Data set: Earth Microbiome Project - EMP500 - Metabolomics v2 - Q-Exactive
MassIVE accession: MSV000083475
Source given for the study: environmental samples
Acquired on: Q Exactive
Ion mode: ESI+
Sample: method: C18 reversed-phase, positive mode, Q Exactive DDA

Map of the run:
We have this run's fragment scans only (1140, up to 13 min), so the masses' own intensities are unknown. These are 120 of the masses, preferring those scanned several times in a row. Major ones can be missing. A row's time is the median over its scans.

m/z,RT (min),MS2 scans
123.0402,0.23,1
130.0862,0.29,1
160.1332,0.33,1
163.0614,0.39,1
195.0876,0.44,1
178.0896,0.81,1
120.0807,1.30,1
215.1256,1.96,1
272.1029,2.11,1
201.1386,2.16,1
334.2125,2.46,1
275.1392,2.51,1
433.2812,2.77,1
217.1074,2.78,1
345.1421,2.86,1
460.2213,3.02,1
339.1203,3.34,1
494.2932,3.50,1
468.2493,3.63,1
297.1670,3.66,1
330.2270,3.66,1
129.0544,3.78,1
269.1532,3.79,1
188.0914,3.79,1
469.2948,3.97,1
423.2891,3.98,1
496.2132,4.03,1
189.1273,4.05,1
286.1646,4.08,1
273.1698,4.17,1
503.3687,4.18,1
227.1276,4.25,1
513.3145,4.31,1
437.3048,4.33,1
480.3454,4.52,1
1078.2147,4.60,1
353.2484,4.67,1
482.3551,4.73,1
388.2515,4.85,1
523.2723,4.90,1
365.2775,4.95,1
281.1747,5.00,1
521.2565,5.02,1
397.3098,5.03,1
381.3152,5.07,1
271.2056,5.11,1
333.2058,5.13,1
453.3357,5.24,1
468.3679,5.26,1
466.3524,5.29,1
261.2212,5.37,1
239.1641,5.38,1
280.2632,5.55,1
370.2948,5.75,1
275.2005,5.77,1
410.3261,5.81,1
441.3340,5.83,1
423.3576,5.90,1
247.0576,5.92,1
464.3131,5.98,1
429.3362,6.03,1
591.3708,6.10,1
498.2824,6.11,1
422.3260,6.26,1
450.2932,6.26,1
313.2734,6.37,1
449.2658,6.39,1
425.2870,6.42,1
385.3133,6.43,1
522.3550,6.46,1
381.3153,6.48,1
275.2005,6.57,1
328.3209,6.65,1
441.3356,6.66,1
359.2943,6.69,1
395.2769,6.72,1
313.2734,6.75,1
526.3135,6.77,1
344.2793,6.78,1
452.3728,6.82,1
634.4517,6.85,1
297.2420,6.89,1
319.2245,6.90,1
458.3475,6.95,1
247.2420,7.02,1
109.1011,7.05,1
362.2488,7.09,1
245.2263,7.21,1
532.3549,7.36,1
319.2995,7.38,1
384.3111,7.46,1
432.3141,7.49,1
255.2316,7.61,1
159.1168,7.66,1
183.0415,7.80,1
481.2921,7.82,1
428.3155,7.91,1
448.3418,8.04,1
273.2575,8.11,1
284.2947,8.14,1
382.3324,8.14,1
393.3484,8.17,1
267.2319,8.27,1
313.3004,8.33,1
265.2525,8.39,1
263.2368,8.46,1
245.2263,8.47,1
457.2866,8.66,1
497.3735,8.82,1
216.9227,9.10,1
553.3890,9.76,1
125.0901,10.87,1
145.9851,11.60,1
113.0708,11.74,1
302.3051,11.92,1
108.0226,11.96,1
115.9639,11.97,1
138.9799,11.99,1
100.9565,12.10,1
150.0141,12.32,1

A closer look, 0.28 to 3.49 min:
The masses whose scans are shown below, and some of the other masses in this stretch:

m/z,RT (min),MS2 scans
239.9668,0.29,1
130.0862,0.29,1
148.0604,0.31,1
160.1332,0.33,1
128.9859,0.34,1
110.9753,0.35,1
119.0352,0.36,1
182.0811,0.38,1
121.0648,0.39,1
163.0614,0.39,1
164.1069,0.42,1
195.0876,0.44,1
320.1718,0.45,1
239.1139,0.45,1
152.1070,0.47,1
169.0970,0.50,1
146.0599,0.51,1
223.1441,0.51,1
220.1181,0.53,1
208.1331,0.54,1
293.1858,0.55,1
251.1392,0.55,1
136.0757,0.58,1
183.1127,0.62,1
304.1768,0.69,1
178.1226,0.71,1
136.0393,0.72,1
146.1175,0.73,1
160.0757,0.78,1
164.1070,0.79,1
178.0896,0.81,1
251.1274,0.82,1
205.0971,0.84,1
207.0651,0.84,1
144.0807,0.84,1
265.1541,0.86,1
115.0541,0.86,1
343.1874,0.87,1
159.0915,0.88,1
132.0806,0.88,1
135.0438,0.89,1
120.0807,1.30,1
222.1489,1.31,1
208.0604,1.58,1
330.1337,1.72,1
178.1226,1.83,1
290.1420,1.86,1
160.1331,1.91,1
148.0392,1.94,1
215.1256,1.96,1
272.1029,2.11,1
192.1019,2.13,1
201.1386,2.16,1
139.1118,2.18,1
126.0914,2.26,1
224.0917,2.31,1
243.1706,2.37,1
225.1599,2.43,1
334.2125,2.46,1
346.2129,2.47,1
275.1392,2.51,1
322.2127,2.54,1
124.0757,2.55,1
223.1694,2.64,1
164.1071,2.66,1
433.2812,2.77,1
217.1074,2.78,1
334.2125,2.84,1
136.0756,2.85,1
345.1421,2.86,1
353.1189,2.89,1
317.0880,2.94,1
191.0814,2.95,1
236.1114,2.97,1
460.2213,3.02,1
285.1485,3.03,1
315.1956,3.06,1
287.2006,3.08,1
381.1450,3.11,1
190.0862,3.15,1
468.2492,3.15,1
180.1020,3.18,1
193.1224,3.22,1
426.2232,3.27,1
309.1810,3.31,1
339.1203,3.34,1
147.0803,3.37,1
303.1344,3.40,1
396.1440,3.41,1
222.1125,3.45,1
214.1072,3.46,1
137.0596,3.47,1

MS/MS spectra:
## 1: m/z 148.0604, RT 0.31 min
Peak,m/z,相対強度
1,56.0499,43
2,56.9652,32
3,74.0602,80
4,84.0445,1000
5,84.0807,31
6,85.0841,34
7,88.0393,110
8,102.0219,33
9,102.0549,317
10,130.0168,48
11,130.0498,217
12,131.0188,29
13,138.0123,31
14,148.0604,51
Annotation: Tentative: glutamic acid (C5H9NO4, [M+H]+), O=C(O)CCC(N)C(=O)O, or a close isomer.
Annotated peaks: 148.0604 = C5H10NO4+ (precursor) | 130.0498 = C5H8NO3+ | 102.0549 = C4H8NO2+ | 84.0445 = C4H6NO+ | 56.0499 = C3H6N+

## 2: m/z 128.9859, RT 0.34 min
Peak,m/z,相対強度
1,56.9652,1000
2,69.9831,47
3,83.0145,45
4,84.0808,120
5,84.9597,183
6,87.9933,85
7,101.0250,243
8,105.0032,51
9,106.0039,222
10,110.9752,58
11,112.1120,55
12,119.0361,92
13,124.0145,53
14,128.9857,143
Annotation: Unassigned.

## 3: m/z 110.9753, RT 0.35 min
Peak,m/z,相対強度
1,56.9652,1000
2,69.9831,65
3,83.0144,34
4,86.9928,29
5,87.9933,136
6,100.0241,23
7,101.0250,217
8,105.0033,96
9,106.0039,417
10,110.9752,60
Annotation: Likely calcium adduct ion: CaC3H3O2+. (p = 0.51)

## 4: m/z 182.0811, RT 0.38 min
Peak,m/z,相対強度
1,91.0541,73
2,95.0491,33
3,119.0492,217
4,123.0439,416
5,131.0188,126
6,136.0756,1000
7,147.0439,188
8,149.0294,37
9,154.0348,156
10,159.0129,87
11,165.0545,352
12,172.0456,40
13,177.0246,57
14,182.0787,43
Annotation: Putatively Tyrosine (C9H11NO3, [M+H]+): NC(Cc1ccc(O)cc1)C(=O)O A positional isomer or stereoisomer could give the same spectrum.
Annotated peaks: 165.0545 = C9H9O3+ | 147.0439 = C9H7O2+ | 136.0756 = C8H10NO+ | 123.0439 = C7H7O2+ | 119.0492 = C8H7O+ | 95.0491 = C6H7O+ | 91.0541 = C7H7+

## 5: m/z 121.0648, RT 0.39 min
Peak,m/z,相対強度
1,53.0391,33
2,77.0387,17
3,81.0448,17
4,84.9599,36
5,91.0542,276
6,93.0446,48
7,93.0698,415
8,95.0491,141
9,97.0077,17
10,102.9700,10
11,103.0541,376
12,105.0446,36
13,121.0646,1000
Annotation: Ion formula C8H9O+; adduct and structure open. (p = 1.00).
Annotated peaks: 121.0646 = C8H9O+ (precursor) | 103.0541 = C8H7+ | 95.0491 = C6H7O+ | 93.0698 = C7H9+ | 91.0542 = C7H7+ | 77.0387 = C6H5+ | 53.0391 = C4H5+

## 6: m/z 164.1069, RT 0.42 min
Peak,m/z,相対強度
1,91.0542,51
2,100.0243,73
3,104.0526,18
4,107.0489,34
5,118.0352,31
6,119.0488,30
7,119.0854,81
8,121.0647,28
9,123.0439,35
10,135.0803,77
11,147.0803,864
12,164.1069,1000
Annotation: Ion formula C10H14NO+; adduct and structure open. (p = 1.00).
Annotated peaks: 164.1069 = C10H14NO+ (precursor) | 147.0803 = C10H11O+ | 135.0803 = C9H11O+ | 119.0854 = C9H11+ | 91.0542 = C7H7+

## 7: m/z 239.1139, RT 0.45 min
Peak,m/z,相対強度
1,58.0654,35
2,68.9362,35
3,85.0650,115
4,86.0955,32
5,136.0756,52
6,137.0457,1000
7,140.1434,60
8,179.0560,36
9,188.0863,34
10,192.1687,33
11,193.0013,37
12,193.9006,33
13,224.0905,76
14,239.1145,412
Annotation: Tentative composition C10H15N4O3+. (p = 0.66).
Annotated peaks: 239.1145 = C10H15N4O3+ (precursor) | 137.0457 = C5H5N4O+ | 136.0756 = C8H10NO+ | 85.0650 = C5H9O+

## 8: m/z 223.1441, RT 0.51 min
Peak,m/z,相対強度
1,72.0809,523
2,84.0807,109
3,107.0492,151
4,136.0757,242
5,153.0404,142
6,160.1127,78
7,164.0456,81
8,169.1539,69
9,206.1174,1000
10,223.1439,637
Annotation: Ion formula C12H19N2O2+; adduct and structure open. (p = 1.00).
Annotated peaks: 223.1439 = C12H19N2O2+ (precursor) | 206.1174 = C12H16NO2+ | 160.1127 = C11H14N+ | 136.0757 = C8H10NO+ | 107.0492 = C7H7O+ | 84.0807 = C5H10N+ | 72.0809 = C4H10N+

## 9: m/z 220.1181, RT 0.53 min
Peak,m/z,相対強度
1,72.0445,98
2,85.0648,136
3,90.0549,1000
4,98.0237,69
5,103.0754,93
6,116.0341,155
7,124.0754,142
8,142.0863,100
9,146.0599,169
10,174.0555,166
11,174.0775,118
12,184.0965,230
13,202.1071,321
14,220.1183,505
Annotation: [M+H]+ of pantothenic acid (C9H17NO5); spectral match. CC(C)(CO)C(O)C(=O)NCCC(=O)O A positional isomer or stereoisomer could give the same spectrum.
Annotated peaks: 220.1183 = C9H18NO5+ (precursor) | 202.1071 = C9H16NO4+ | 184.0965 = C9H14NO3+ | 142.0863 = C7H12NO2+ | 124.0754 = C7H10NO+ | 116.0341 = C4H6NO3+ from *C(=O)NCCC(=O)O | 103.0754 = C5H11O2+ from *C(O)C(C)(C)CO | 98.0237 = C4H4NO2+ | 90.0549 = C3H8NO2+ | 85.0648 = C5H9O+ | 72.0445 = C3H6NO+

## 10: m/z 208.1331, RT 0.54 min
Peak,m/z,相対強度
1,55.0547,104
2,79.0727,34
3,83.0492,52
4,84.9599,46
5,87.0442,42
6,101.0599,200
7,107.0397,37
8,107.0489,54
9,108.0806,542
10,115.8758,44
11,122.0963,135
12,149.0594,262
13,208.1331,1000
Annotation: Ion formula C12H18NO2+; adduct and structure open. (p = 1.00).
Annotated peaks: 208.1331 = C12H18NO2+ (precursor) | 149.0594 = C9H9O2+ | 122.0963 = C8H12N+ | 108.0806 = C7H10N+ | 107.0489 = C7H7O+ | 101.0599 = C5H9O2+ | 87.0442 = C4H7O2+ | 83.0492 = C5H7O+ | 55.0547 = C4H7+

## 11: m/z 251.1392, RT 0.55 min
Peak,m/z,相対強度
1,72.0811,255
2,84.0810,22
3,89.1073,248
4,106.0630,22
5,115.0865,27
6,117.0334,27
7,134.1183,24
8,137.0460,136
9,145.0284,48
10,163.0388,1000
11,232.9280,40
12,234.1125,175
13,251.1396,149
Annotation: [M+H]+ of C13H18N2O3. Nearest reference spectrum Caffeoyl putrescin, NCCCCNC(=O)C=Cc1ccc(O)c(O)c1; the fit is partial, so an isomer is as likely.
Annotated peaks: 251.1396 = C13H19N2O3+ (precursor) | 234.1125 = C13H16NO3+ | 163.0388 = C9H7O3+ | 117.0334 = C8H5O+ | 115.0865 = C5H11N2O+ | 89.1073 = C4H13N2+ | 72.0811 = C4H10N+

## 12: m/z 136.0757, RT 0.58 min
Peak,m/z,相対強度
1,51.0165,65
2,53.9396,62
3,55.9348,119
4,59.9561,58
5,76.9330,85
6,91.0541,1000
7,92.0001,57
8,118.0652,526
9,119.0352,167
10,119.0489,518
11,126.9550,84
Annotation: Ion formula C8H10NO+; adduct and structure open. Possibly formed in the source. (p = 1.00).
Annotated peaks: 119.0489 = C8H7O+ | 118.0652 = C8H8N+ | 91.0541 = C7H7+

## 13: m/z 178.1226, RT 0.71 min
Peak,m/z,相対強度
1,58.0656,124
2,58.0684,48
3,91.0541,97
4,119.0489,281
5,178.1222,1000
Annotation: Ion formula C11H16NO+; adduct and structure open. (p = 1.00). Class: Benzene and substituted derivatives.
Candidates for C11H16NO [M]+, with the chance of each: (3-formylphenyl)methyl-trimethylazanium, C[N+](C)(C)Cc1cccc(C=O)c1 (34%) | (2-formylphenyl)methyl-trimethylazanium, C[N+](C)(C)Cc1ccccc1C=O (27%) | trimethyl(phenacyl)azanium, C[N+](C)(C)CC(=O)c1ccccc1 (16%) | (4-formylphenyl)methyl-trimethylazanium, C[N+](C)(C)Cc1ccc(C=O)cc1 (4%) | none of these (19%)
Annotated peaks: 178.1222 = C11H16NO+ (precursor) | 119.0489 = C8H7O+ | 91.0541 = C7H7+ | 58.0656 = C3H8N+

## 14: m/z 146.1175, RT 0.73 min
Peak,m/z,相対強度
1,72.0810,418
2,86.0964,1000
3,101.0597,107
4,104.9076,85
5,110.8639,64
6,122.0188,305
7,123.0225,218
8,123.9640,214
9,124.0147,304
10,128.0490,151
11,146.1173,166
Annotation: Ion formula C7H16NO2+; adduct and structure open. (p = 1.00).
Annotated peaks: 146.1173 = C7H16NO2+ (precursor) | 101.0597 = C5H9O2+ | 86.0964 = C5H12N+ | 72.0810 = C4H10N+

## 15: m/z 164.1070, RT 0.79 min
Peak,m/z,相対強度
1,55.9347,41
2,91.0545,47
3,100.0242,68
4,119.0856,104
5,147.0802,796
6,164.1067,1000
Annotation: Ion formula C10H14NO+; adduct and structure open. (p = 1.00).
Annotated peaks: 164.1067 = C10H14NO+ (precursor) | 147.0802 = C10H11O+ | 119.0856 = C9H11+ | 91.0545 = C7H7+

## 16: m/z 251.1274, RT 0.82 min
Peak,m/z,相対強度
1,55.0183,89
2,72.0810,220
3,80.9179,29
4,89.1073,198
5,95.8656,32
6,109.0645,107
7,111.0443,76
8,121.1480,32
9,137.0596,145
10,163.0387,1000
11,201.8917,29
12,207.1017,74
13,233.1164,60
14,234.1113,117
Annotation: Ion C14H19O4+, likely [M+H]+ of C14H18O4; structure open. (p = 0.91). Class: Cinnamic acids and derivatives.
Candidates for C14H18O4 [M+H]+, with the chance of each: 1-(3,4-dihydroxyphenyl)-5-hydroxyoct-1-en-3-one, CCCC(O)CC(=O)C=Cc1ccc(O)c(O)c1 (38%) | 1-(3,4-dihydroxyphenyl)-8-hydroxyoct-1-en-3-one, O=C(C=Cc1ccc(O)c(O)c1)CCCCCO (3%) | none of these (59%)
Annotated peaks: 233.1164 = C14H17O3+ | 207.1017 = C12H15O3+ | 163.0387 = C9H7O3+ | 137.0596 = C8H9O2+ | 111.0443 = C6H7O2+ | 109.0645 = C7H9O+ | 55.0183 = C3H3O+

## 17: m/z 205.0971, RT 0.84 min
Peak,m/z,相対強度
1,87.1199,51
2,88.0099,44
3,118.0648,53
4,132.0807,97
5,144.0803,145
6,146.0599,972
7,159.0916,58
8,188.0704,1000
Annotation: Putatively Tryptophan (C11H12N2O2, [M+H]+): NC(Cc1c[nH]c2ccccc12)C(=O)O The isomer O=C(O)CNCc1c[nH]c2ccccc12 fits about as well.
Annotated peaks: 188.0704 = C11H10NO2+ | 159.0916 = C10H11N2+ | 146.0599 = C9H8NO+ | 144.0803 = C10H10N+ | 132.0807 = C9H10N+ | 118.0648 = C8H8N+

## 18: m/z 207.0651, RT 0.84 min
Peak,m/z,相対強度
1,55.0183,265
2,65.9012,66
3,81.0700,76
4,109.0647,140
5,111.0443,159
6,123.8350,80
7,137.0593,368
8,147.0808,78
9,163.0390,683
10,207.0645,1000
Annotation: Ion formula C11H11O4+; adduct and structure open. (p = 0.99).
Annotated peaks: 207.0645 = C11H11O4+ (precursor) | 163.0390 = C9H7O3+ | 137.0593 = C8H9O2+ | 111.0443 = C6H7O2+ | 109.0647 = C7H9O+ | 55.0183 = C3H3O+

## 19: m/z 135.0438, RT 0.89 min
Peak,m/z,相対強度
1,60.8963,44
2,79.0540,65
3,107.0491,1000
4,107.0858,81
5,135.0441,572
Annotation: Ion formula C8H7O2+; adduct and structure open. (p = 1.00).
Candidates for C8H8O3 [M+H-H2O]+, with the chance of each: 2-Hydroxyphenylacetic acid, O=C(O)Cc1ccccc1O (27%) | none of these (73%)
Annotated peaks: 135.0441 = C8H7O2+ (precursor) | 107.0491 = C7H7O+ | 79.0540 = C6H7+

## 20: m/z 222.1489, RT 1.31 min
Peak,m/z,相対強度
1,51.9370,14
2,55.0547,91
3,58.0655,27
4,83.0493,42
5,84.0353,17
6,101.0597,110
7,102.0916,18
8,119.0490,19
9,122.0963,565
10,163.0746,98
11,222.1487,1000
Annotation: Ion formula C13H20NO2+; adduct and structure open. (p = 1.00).
Candidates for C13H20NO2 [M]+, with the chance of each: Cc1cc(C)[n+](CCCCC(=O)O)c(C)c1 (in silico) (14%) | none of these (86%)
Annotated peaks: 222.1487 = C13H20NO2+ (precursor) | 163.0746 = C10H11O2+ | 122.0963 = C8H12N+ | 101.0597 = C5H9O2+ | 83.0493 = C5H7O+ | 58.0655 = C3H8N+ | 55.0547 = C4H7+

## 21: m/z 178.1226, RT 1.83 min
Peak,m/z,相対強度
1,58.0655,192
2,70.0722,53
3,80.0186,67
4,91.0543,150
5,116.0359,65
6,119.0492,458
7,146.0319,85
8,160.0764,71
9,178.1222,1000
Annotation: Ion formula C11H16NO+; adduct and structure open. (p = 1.00).
Candidates for C11H16NO [M]+, with the chance of each: (3-formylphenyl)methyl-trimethylazanium, C[N+](C)(C)Cc1cccc(C=O)c1 (34%) | (2-formylphenyl)methyl-trimethylazanium, C[N+](C)(C)Cc1ccccc1C=O (27%) | trimethyl(phenacyl)azanium, C[N+](C)(C)CC(=O)c1ccccc1 (16%) | (4-formylphenyl)methyl-trimethylazanium, C[N+](C)(C)Cc1ccc(C=O)cc1 (4%) | none of these (19%)
Annotated peaks: 178.1222 = C11H16NO+ (precursor) | 119.0492 = C8H7O+ | 91.0543 = C7H7+ | 58.0655 = C3H8N+

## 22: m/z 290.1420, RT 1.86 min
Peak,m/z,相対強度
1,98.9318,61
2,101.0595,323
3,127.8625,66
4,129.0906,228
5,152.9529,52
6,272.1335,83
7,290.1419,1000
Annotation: Tentative composition C13H24NO4S+. (p = 0.62).
Annotated peaks: 290.1419 = C13H24NO4S+ (precursor) | 129.0906 = C7H13O2+ | 101.0595 = C5H9O2+

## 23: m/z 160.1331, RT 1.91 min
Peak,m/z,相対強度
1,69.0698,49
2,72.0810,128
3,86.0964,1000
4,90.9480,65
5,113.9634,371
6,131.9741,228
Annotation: Ion formula C8H18NO2+; adduct and structure open. (p = 0.97).
Annotated peaks: 86.0964 = C5H12N+ | 72.0810 = C4H10N+ | 69.0698 = C5H9+

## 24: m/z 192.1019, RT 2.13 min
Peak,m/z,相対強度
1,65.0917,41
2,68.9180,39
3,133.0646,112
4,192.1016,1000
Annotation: Ion formula C11H14NO2+; adduct and structure open. (p = 0.99).
Annotated peaks: 192.1016 = C11H14NO2+ (precursor) | 133.0646 = C9H9O+

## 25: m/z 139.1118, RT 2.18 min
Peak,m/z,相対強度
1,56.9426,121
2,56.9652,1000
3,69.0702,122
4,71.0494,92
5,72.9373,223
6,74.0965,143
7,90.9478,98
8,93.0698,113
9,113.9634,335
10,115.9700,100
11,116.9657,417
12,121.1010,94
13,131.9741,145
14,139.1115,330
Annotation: Ion formula C9H15O+; adduct and structure open. This scan alone may not settle the call. Much of the strong signal is not assigned to this ion.

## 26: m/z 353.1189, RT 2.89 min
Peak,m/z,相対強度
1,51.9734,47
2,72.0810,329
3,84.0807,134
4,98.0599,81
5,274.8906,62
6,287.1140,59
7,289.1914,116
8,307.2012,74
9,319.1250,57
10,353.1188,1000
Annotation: By mass alone: 98.0599 C5H8NO+, 84.0807 C5H10N+, 72.0810 C4H10N+. Possible markers: 84.0807 (lysine or pipecolate immonium).

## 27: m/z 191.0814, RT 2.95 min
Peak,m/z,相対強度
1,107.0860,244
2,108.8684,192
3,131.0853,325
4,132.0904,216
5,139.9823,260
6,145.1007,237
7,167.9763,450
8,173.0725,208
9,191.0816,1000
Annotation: Ion formula C10H11N2O2+; adduct and structure open. This scan alone may not settle the call.

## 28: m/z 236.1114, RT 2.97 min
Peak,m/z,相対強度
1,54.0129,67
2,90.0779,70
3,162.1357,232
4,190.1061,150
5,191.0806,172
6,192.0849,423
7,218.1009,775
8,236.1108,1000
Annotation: Ion C8H15N5NaO2+, likely [M+Na]+ of C8H15N5O2; structure open. (p = 0.70).
Candidates for C8H15N5O2 [M+Na]+, with the chance of each: oxdralazine, NNc1ccc(N(CCO)CCO)nn1 (28%) | none of these (72%)
Annotated peaks: 236.1108 = C8H15N5NaO2+ (precursor) | 218.1009 = C8H13N5NaO+ | 192.0849 = C6H11N5NaO+ | 190.1061 = C7H13N5Na+

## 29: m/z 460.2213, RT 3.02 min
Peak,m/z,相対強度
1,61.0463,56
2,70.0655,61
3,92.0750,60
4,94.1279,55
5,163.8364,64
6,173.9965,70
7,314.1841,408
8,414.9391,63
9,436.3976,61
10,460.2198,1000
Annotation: Tentative composition C22H35KN3O5+. This ion alone may not settle the call. (p = 0.71).
Annotated peaks: 460.2198 = C22H35KN3O5+ (precursor) | 314.1841 = C13H29KN3O3+ | 70.0655 = C4H8N+

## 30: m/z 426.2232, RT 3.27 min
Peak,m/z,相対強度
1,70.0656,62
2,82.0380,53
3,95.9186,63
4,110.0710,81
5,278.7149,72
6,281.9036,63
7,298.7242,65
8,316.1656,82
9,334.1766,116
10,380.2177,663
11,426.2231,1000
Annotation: Tentative composition C20H32N3O7+. This ion alone may not settle the call. (p = 0.55).
Annotated peaks: 426.2231 = C20H32N3O7+ (precursor) | 380.2177 = C19H30N3O5+ | 334.1766 = C17H24N3O4+ | 316.1656 = C17H22N3O3+ | 110.0710 = C5H8N3+ | 70.0656 = C4H8N+

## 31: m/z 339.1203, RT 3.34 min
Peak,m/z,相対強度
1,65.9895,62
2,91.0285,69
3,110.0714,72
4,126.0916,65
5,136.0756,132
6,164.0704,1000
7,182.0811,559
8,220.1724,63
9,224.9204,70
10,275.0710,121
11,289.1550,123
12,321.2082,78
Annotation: Tentative composition C15H19N2O7+. (p = 0.67).
Annotated peaks: 182.0811 = C9H12NO3+ | 164.0704 = C9H10NO2+ | 136.0756 = C8H10NO+ | 126.0916 = C7H12NO+ | 91.0285 = C5H3N2+

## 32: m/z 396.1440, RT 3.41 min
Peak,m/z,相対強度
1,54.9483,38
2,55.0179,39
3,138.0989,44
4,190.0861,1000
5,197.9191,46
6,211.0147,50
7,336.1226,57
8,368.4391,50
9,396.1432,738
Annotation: Tentative composition C22H22NO6+. (p = 0.83).
Annotated peaks: 396.1432 = C22H22NO6+ (precursor) | 336.1226 = C20H18NO4+ | 190.0861 = C11H12NO2+

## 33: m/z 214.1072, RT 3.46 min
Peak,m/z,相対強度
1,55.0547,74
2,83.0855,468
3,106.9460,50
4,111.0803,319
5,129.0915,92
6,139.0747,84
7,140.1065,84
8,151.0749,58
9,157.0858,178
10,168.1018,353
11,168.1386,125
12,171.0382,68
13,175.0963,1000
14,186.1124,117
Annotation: Tentative composition C10H16NO4+. The call may need more than this one scan. (p = 0.84).
Annotated peaks: 186.1124 = C9H16NO3+ | 175.0963 = C8H15O4+ | 168.1018 = C9H14NO2+ | 157.0858 = C8H13O3+ | 151.0749 = C9H11O2+ | 140.1065 = C8H14NO+ | 139.0747 = C8H11O2+ | 129.0915 = C7H13O2+ | 111.0803 = C7H11O+ | 83.0855 = C6H11+ | 55.0547 = C4H7+

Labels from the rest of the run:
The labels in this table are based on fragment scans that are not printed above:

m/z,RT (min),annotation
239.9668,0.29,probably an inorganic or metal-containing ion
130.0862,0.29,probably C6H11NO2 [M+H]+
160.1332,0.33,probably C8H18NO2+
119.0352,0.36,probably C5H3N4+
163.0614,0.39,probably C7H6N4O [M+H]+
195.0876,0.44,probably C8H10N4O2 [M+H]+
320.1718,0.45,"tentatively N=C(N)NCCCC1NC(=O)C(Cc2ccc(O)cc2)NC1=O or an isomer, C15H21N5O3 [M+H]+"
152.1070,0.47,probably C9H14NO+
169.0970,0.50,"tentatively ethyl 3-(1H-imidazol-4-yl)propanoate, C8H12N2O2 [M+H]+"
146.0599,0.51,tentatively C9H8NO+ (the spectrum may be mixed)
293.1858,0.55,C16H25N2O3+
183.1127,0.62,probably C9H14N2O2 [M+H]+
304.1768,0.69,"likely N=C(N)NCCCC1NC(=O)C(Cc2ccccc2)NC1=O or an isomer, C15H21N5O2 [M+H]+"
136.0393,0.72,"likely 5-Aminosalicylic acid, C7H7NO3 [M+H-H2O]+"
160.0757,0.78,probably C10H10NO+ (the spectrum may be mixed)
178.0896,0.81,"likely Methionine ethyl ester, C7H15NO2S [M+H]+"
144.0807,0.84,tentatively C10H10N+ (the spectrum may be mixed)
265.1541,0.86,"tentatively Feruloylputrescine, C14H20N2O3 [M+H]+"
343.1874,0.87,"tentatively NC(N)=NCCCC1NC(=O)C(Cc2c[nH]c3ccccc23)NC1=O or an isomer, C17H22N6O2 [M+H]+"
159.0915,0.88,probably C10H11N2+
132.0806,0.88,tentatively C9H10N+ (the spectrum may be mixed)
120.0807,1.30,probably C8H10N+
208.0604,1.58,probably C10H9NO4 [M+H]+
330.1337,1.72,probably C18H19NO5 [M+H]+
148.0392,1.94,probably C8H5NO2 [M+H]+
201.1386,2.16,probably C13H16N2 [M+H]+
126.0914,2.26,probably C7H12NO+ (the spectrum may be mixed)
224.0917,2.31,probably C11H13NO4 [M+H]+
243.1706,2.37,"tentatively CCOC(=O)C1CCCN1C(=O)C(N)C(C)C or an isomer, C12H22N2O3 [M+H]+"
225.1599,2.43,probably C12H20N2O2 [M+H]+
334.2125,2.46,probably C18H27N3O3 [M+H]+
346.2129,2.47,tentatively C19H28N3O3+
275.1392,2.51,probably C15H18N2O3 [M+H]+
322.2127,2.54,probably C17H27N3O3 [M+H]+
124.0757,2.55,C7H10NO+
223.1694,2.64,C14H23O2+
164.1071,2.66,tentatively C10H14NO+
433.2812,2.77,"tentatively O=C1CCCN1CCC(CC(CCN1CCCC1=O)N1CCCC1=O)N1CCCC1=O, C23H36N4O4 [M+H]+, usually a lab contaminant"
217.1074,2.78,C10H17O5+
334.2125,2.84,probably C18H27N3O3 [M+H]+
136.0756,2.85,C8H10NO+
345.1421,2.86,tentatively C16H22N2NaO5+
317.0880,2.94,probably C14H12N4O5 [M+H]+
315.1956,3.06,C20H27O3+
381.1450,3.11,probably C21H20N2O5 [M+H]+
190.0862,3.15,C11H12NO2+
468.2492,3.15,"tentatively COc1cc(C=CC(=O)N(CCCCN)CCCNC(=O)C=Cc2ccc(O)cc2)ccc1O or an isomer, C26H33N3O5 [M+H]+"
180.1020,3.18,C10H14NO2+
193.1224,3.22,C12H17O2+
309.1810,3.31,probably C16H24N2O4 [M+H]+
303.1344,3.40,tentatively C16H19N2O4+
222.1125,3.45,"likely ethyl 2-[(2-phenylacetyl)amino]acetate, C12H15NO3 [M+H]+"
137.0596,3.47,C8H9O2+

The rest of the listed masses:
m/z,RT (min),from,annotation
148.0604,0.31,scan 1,"tentatively glutamic acid or an isomer, C5H9NO4 [M+H]+"
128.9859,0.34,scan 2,unknown
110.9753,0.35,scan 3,probably a calcium adduct ion
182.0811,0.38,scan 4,"putatively Tyrosine, C9H11NO3 [M+H]+"
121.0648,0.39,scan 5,C8H9O+
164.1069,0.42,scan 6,C10H14NO+
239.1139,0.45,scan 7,tentatively C10H15N4O3+
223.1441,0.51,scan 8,C12H19N2O2+
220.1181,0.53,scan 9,"putatively pantothenic acid, C9H17NO5 [M+H]+"
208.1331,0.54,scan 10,C12H18NO2+
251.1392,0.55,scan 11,"tentatively Caffeoyl putrescin or an isomer, C13H18N2O3 [M+H]+"
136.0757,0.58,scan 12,C8H10NO+
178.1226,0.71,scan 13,C11H16NO+
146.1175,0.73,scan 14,C7H16NO2+
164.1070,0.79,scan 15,C10H14NO+
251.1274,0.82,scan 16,probably C14H18O4 [M+H]+
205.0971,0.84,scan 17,"putatively Tryptophan or an isomer, C11H12N2O2 [M+H]+"
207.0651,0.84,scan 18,C11H11O4+
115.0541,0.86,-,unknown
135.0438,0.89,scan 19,C8H7O2+
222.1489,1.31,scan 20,C13H20NO2+
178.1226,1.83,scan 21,C11H16NO+
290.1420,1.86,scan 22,tentatively C13H24NO4S+
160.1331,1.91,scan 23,C8H18NO2+
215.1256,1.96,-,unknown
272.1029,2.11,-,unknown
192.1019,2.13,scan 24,C11H14NO2+
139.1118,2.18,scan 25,probably C9H15O+ (the spectrum may be mixed)
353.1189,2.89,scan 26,unknown
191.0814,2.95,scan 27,probably C10H11N2O2+
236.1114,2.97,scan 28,probably C8H15N5O2 [M+Na]+
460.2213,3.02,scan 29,tentatively C22H35KN3O5+
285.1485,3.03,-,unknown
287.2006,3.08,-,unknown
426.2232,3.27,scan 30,tentatively C20H32N3O7+
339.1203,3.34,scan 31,tentatively C15H19N2O7+
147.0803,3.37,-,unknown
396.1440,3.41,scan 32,tentatively C22H22NO6+
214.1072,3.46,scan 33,tentatively C10H16NO4+